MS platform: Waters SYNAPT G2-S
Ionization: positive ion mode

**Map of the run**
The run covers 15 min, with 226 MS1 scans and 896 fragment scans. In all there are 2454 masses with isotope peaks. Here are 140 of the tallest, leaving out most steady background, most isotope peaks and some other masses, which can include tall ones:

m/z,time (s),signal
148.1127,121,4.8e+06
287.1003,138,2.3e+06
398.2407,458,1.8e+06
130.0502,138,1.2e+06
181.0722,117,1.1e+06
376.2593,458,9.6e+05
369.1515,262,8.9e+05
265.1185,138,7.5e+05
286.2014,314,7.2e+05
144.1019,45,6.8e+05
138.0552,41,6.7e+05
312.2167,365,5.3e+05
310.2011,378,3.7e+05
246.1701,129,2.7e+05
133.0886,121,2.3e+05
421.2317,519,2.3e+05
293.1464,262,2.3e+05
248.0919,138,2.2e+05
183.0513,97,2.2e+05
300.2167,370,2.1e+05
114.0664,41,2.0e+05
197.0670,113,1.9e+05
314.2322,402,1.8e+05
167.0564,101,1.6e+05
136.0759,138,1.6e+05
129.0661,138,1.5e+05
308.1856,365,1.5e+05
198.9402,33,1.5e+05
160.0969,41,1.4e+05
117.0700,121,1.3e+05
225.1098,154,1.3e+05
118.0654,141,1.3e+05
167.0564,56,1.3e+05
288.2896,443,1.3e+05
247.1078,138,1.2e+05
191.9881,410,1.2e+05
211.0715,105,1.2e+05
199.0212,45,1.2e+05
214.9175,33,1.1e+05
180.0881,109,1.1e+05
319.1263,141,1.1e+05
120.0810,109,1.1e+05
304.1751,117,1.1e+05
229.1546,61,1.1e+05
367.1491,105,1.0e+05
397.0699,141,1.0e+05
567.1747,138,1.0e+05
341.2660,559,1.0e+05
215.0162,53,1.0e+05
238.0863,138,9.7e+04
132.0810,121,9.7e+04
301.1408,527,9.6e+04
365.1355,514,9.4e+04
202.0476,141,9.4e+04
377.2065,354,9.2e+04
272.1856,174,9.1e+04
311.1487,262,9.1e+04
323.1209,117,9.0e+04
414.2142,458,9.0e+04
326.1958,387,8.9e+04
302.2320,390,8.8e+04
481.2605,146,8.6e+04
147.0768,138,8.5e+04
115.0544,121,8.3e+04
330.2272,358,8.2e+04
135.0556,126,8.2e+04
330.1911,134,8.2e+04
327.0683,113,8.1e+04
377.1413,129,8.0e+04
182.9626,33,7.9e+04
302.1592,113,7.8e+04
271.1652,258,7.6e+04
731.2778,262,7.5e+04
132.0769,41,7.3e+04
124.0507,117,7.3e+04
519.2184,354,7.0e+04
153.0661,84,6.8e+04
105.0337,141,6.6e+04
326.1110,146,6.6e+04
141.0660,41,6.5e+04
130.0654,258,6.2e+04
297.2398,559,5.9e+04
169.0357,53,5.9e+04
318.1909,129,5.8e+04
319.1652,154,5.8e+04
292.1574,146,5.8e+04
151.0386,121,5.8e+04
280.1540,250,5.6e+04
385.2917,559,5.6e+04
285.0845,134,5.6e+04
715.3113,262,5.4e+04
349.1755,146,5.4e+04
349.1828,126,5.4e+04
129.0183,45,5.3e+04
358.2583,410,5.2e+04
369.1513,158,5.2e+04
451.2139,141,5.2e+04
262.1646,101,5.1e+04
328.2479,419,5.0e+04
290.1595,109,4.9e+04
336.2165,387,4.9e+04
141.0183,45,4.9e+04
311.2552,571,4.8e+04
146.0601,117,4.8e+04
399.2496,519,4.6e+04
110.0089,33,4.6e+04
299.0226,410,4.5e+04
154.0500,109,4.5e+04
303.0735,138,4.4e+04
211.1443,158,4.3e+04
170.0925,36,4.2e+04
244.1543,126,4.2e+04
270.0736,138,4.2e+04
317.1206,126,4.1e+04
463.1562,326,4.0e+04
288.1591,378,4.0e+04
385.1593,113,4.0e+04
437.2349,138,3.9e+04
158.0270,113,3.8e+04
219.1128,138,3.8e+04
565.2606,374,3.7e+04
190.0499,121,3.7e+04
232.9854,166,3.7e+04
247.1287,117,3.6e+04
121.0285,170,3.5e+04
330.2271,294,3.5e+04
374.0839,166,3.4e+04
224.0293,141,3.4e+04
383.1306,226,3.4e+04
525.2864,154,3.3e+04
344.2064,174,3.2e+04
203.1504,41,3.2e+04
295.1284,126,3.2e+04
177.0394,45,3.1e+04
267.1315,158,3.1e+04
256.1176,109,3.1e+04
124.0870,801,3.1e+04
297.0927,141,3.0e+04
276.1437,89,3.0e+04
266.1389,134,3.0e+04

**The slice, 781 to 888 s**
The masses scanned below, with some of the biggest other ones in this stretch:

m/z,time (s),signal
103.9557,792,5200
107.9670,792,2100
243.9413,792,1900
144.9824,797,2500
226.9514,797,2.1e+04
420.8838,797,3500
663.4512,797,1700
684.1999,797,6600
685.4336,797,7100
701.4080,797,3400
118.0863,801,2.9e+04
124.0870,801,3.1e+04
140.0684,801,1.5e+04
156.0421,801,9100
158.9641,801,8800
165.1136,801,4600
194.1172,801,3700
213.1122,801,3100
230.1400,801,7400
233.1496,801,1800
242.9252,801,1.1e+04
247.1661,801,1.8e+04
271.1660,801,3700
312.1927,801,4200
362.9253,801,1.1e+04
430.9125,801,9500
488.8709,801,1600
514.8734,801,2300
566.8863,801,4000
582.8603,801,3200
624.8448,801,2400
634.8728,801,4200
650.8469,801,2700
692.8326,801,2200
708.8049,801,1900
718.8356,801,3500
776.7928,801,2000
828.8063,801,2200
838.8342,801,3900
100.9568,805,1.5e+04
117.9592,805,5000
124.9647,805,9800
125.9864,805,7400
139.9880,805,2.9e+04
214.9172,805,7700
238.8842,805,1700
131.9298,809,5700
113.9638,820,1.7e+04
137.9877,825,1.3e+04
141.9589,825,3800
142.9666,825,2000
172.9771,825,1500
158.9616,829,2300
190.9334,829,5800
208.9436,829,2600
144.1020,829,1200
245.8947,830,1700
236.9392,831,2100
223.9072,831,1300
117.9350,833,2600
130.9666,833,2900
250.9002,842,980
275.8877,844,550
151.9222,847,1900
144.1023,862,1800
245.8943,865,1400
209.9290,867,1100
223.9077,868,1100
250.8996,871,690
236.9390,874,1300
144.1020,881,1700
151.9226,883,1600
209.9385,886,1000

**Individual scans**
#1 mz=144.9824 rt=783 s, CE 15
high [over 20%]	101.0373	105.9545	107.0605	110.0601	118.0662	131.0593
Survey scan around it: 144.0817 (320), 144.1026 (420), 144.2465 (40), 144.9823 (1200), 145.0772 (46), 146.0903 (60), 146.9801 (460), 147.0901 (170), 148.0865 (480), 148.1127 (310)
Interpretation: Tentative composition C5H2N2NaS+. This scan alone may not settle the call. Much of the strong signal is not assigned to this ion.

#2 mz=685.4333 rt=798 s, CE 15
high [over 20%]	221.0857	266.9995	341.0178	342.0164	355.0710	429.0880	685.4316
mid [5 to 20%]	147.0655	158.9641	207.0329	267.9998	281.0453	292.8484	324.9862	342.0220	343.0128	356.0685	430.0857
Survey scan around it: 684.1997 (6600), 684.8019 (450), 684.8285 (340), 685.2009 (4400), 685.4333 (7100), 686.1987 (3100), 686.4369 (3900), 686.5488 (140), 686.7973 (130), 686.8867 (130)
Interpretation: Likely siloxane background ion. (p = 0.95)

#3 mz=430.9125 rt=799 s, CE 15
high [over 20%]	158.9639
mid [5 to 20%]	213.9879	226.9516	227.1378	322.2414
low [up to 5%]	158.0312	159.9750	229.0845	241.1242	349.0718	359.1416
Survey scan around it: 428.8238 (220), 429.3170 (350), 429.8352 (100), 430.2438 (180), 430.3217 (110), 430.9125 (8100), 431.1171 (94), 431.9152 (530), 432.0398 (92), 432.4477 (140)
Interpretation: Likely salt cluster ion. This scan alone may not settle the call. (p = 0.89)

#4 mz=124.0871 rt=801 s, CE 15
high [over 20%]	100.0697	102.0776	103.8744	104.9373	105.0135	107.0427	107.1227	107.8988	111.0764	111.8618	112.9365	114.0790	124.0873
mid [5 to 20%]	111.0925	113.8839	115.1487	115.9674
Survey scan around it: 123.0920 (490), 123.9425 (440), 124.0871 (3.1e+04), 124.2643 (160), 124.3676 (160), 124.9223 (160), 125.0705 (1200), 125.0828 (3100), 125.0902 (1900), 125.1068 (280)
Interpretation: Tentative composition C6H10N3+. Possibly formed in the source. Much of the strong signal is not assigned to this ion.

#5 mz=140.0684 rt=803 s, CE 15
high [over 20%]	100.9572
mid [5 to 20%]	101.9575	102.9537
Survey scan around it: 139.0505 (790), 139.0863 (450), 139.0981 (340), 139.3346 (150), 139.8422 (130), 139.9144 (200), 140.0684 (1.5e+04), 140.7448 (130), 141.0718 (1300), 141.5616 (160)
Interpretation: Likely inorganic or metal-containing ion. (p = 0.80)

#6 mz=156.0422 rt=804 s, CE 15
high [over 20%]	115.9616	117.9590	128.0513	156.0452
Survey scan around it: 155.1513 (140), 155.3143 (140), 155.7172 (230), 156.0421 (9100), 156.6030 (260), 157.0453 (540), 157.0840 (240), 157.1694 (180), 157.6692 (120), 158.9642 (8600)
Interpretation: Tentative composition C5H11KNO2+. Another ion of the same compound would help confirm this. Much of the strong signal is not assigned to this ion.

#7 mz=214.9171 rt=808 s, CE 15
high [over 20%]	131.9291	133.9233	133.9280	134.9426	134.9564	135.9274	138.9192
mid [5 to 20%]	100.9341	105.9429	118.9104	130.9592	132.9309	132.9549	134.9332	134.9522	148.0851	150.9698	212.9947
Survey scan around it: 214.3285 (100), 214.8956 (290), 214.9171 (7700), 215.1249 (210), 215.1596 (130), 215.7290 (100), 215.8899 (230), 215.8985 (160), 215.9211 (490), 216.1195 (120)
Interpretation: Likely inorganic or metal-containing ion. This scan alone may not settle the call. (p = 0.78)

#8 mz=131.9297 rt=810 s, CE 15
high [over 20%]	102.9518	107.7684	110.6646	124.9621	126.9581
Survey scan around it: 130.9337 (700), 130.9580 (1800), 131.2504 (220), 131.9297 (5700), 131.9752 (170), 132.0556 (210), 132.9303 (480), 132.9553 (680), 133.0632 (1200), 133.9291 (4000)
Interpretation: Likely inorganic or metal-containing ion. This scan alone may not settle the call. (p = 0.78)

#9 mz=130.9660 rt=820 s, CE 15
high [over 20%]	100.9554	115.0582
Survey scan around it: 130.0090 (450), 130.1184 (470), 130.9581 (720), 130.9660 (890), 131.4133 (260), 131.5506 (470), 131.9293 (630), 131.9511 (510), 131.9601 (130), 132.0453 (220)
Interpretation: Likely inorganic or metal-containing ion. This scan alone may not settle the call. (p = 0.78) The spectrum may be mixed.

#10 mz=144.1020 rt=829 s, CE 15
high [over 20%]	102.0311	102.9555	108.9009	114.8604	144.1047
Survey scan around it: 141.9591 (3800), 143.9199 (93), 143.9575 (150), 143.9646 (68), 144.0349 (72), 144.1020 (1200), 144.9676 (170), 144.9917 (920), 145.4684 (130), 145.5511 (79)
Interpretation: Tentative composition C7H14NO2+. Much of the strong signal is not assigned to this ion. The spectrum may be mixed.

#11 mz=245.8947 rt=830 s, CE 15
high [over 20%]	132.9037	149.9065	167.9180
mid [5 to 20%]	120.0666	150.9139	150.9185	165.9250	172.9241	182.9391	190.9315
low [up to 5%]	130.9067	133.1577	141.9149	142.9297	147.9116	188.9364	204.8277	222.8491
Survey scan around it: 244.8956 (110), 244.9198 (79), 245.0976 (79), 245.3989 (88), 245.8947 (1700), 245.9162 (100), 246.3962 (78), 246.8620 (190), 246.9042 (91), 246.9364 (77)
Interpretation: Likely inorganic or metal-containing ion. (p = 0.80)

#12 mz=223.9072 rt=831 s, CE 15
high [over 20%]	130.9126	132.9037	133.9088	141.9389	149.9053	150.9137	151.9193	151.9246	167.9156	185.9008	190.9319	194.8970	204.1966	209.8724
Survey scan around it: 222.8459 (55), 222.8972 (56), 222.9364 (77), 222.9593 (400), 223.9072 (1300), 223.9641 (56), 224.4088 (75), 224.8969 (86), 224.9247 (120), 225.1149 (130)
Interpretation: Likely inorganic or metal-containing ion. This scan alone may not settle the call. (p = 0.78)

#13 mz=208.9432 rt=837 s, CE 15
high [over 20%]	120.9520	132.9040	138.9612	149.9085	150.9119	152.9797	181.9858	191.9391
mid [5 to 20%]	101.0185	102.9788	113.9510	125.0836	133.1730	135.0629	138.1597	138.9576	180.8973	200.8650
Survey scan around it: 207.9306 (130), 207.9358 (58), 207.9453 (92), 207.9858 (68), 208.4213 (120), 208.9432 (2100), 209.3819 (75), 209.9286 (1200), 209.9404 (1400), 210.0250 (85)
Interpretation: Likely inorganic or metal-containing ion. This scan alone may not settle the call. (p = 0.78)

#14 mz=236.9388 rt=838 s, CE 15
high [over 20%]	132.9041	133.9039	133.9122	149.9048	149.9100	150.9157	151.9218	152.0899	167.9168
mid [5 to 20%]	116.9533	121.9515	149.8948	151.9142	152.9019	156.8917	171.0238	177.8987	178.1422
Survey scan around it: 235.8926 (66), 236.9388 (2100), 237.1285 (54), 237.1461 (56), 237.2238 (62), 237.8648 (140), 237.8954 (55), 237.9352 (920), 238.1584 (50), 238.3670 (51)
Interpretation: Likely inorganic or metal-containing ion. This scan alone may not settle the call. (p = 0.78)

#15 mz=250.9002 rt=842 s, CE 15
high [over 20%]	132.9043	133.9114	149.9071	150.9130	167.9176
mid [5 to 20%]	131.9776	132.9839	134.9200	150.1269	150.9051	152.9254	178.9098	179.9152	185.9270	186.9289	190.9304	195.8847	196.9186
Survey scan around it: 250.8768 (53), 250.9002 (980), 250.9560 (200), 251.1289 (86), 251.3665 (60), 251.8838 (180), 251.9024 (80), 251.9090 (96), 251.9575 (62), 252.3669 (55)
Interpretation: Likely inorganic or metal-containing ion. (p = 0.80)

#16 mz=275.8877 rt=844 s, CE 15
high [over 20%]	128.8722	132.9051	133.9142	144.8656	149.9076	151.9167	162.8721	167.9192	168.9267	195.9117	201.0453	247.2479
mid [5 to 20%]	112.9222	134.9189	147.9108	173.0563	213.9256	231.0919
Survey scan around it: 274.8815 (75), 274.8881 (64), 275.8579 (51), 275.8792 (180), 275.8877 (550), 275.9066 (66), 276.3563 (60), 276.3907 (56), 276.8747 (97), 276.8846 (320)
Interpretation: Likely inorganic or metal-containing ion. This scan alone may not settle the call. (p = 0.78) The spectrum may be mixed.

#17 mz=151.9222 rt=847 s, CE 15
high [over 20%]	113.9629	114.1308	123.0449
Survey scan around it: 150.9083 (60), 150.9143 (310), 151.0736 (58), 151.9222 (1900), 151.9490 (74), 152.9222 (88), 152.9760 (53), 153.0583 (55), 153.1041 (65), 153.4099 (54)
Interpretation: Likely inorganic or metal-containing ion. This scan alone may not settle the call. (p = 0.78)

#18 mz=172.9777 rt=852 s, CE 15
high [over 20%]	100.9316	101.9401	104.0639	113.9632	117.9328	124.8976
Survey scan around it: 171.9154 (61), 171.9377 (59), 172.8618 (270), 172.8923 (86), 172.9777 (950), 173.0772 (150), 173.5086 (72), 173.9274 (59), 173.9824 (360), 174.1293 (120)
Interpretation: Likely inorganic or metal-containing ion. (p = 0.80) The spectrum may be mixed.

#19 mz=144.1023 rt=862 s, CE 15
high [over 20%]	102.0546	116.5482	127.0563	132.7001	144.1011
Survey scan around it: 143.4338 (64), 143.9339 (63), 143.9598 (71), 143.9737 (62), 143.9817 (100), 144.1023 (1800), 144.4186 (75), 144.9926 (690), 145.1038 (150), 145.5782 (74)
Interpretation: Tentative composition C7H14NO2+. This scan alone may not settle the call.

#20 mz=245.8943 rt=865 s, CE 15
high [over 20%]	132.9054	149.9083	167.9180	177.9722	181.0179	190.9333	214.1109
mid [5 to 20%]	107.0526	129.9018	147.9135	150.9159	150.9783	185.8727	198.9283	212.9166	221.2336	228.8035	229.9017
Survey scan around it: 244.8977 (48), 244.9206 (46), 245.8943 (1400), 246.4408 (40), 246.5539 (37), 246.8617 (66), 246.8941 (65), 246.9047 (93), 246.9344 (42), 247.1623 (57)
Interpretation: Likely inorganic or metal-containing ion. This scan alone may not settle the call. (p = 0.78)

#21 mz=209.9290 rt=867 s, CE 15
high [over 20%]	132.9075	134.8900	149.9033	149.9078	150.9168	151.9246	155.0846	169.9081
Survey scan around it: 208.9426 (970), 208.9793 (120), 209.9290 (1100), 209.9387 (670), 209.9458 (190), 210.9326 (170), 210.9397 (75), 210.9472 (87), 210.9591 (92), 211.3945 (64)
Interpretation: Likely inorganic or metal-containing ion. This scan alone may not settle the call. (p = 0.78) The spectrum may be mixed.

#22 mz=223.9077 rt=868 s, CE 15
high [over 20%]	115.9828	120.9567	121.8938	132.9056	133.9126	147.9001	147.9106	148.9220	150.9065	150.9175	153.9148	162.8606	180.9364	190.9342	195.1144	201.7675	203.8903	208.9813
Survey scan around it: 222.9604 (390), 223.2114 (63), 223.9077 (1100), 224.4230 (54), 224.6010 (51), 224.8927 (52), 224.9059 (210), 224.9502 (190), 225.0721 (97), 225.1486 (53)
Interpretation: Likely inorganic or metal-containing ion. This scan alone may not settle the call. (p = 0.78)

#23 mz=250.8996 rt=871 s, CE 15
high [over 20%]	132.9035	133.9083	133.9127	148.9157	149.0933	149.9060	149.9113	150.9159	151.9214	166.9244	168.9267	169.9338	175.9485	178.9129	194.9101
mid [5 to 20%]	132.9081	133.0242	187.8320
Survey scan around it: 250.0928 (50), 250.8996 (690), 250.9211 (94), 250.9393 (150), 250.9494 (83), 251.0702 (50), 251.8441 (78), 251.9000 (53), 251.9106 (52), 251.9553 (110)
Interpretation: Likely inorganic or metal-containing ion. This scan alone may not settle the call. (p = 0.78) The spectrum may be mixed.

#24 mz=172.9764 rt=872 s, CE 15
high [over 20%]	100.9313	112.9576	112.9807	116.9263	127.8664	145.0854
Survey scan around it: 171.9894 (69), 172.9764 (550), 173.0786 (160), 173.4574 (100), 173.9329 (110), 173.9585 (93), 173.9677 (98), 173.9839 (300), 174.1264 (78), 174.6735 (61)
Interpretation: Likely inorganic or metal-containing ion. This scan alone may not settle the call. (p = 0.78) The spectrum may be mixed.

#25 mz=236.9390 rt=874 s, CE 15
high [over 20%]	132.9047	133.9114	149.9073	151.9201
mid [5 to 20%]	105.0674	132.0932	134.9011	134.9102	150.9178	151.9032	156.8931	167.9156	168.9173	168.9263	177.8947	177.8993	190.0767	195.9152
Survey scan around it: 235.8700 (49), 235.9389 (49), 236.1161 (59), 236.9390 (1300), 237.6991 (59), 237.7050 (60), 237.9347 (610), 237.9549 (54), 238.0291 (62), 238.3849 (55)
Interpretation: Likely inorganic or metal-containing ion. (p = 0.80)

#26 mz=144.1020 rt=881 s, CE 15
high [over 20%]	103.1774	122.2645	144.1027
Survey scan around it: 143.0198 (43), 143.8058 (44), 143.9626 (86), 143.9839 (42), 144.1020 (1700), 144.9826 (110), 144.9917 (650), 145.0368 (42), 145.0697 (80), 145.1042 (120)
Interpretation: Tentative composition C7H14NO2+. This scan alone may not settle the call. Much of the strong signal is not assigned to this ion.

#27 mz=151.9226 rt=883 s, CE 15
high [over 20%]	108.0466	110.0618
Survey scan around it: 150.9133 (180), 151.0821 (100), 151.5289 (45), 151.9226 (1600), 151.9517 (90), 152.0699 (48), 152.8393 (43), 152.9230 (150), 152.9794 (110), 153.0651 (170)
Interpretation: Likely inorganic or metal-containing ion. This scan alone may not settle the call. (p = 0.78)

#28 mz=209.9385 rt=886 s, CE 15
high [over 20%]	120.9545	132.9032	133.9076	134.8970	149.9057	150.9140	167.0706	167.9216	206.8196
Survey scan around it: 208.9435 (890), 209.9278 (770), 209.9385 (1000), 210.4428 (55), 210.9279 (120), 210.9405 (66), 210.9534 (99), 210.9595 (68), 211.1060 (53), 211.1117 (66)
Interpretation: Likely inorganic or metal-containing ion. This scan alone may not settle the call. (p = 0.78) The spectrum may be mixed.

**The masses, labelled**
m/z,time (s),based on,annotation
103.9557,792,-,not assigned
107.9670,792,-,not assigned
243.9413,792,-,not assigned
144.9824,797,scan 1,tentatively C5H2N2NaS+ (the spectrum may be mixed)
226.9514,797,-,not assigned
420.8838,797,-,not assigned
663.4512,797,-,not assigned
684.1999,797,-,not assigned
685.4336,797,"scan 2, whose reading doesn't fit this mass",not assigned
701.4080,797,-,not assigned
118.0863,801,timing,probably [M+H]+ of the molecule that gives 156.0421 (tentatively C5H11NO2)
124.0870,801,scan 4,"tentatively C6H10N3+ (the spectrum may be mixed), which with 213.1122 and 230.1400 fits [M+NH4]+ of C6H6N2"
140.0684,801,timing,probably [M+Na]+ of the molecule that gives 156.0421 (tentatively C5H11NO2)
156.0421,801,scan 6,"tentatively C5H11KNO2+ (the spectrum may be mixed), which with 118.0863 and 140.0684 fits [M+K]+ of C5H11NO2"
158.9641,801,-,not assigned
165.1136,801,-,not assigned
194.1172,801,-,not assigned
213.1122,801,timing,probably [2M+H]+ of the molecule that gives 124.0870 (tentatively C6H6N2)
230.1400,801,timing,probably [2M+NH4]+ of the molecule that gives 124.0870 (tentatively C6H6N2)
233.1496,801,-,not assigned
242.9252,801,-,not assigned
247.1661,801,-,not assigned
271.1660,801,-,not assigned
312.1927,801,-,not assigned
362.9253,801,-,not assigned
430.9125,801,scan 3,probably a salt cluster ion
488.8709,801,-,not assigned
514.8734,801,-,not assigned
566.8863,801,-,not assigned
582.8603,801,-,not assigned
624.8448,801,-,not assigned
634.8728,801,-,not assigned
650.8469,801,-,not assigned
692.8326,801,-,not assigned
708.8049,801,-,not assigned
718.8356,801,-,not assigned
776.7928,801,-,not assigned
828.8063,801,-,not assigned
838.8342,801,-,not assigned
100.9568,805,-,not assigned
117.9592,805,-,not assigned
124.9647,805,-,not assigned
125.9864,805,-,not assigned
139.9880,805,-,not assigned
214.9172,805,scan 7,probably an inorganic or metal-containing ion
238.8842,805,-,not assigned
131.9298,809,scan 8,probably an inorganic or metal-containing ion
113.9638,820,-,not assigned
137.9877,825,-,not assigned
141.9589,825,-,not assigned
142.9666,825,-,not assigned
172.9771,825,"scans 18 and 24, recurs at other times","probably an inorganic or metal-containing ion (perhaps background, or a peak's tail)"
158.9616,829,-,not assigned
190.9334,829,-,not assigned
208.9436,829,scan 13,probably an inorganic or metal-containing ion
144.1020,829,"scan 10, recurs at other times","tentatively C7H14NO2+ (the spectrum may be mixed) (perhaps background, or a peak's tail)"
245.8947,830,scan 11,probably an inorganic or metal-containing ion
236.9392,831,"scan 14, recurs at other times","probably an inorganic or metal-containing ion (perhaps background, or a peak's tail)"
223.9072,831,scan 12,probably an inorganic or metal-containing ion
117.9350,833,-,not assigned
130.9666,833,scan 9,probably an inorganic or metal-containing ion
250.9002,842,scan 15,probably an inorganic or metal-containing ion
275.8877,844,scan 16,probably an inorganic or metal-containing ion
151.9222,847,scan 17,probably an inorganic or metal-containing ion
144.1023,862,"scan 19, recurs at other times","tentatively C7H14NO2+ (perhaps background, or a peak's tail)"
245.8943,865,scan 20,probably an inorganic or metal-containing ion
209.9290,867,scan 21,probably an inorganic or metal-containing ion
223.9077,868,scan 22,probably an inorganic or metal-containing ion
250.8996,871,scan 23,probably an inorganic or metal-containing ion
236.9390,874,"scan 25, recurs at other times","probably an inorganic or metal-containing ion (perhaps background, or a peak's tail)"
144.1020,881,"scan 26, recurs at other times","tentatively C7H14NO2+ (the spectrum may be mixed) (perhaps background, or a peak's tail)"
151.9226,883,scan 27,probably an inorganic or metal-containing ion
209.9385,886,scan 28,probably an inorganic or metal-containing ion

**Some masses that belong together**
- At 801 s, 3 masses probably come from one molecule, C6H6N2: 124.0870 [M+NH4]+, 213.1122 [2M+H]+ and 230.1400 [2M+NH4]+.
- At 801 s, 3 masses probably come from one molecule, C5H11NO2: 156.0421 [M+K]+, 118.0863 [M+H]+ and 140.0684 [M+Na]+.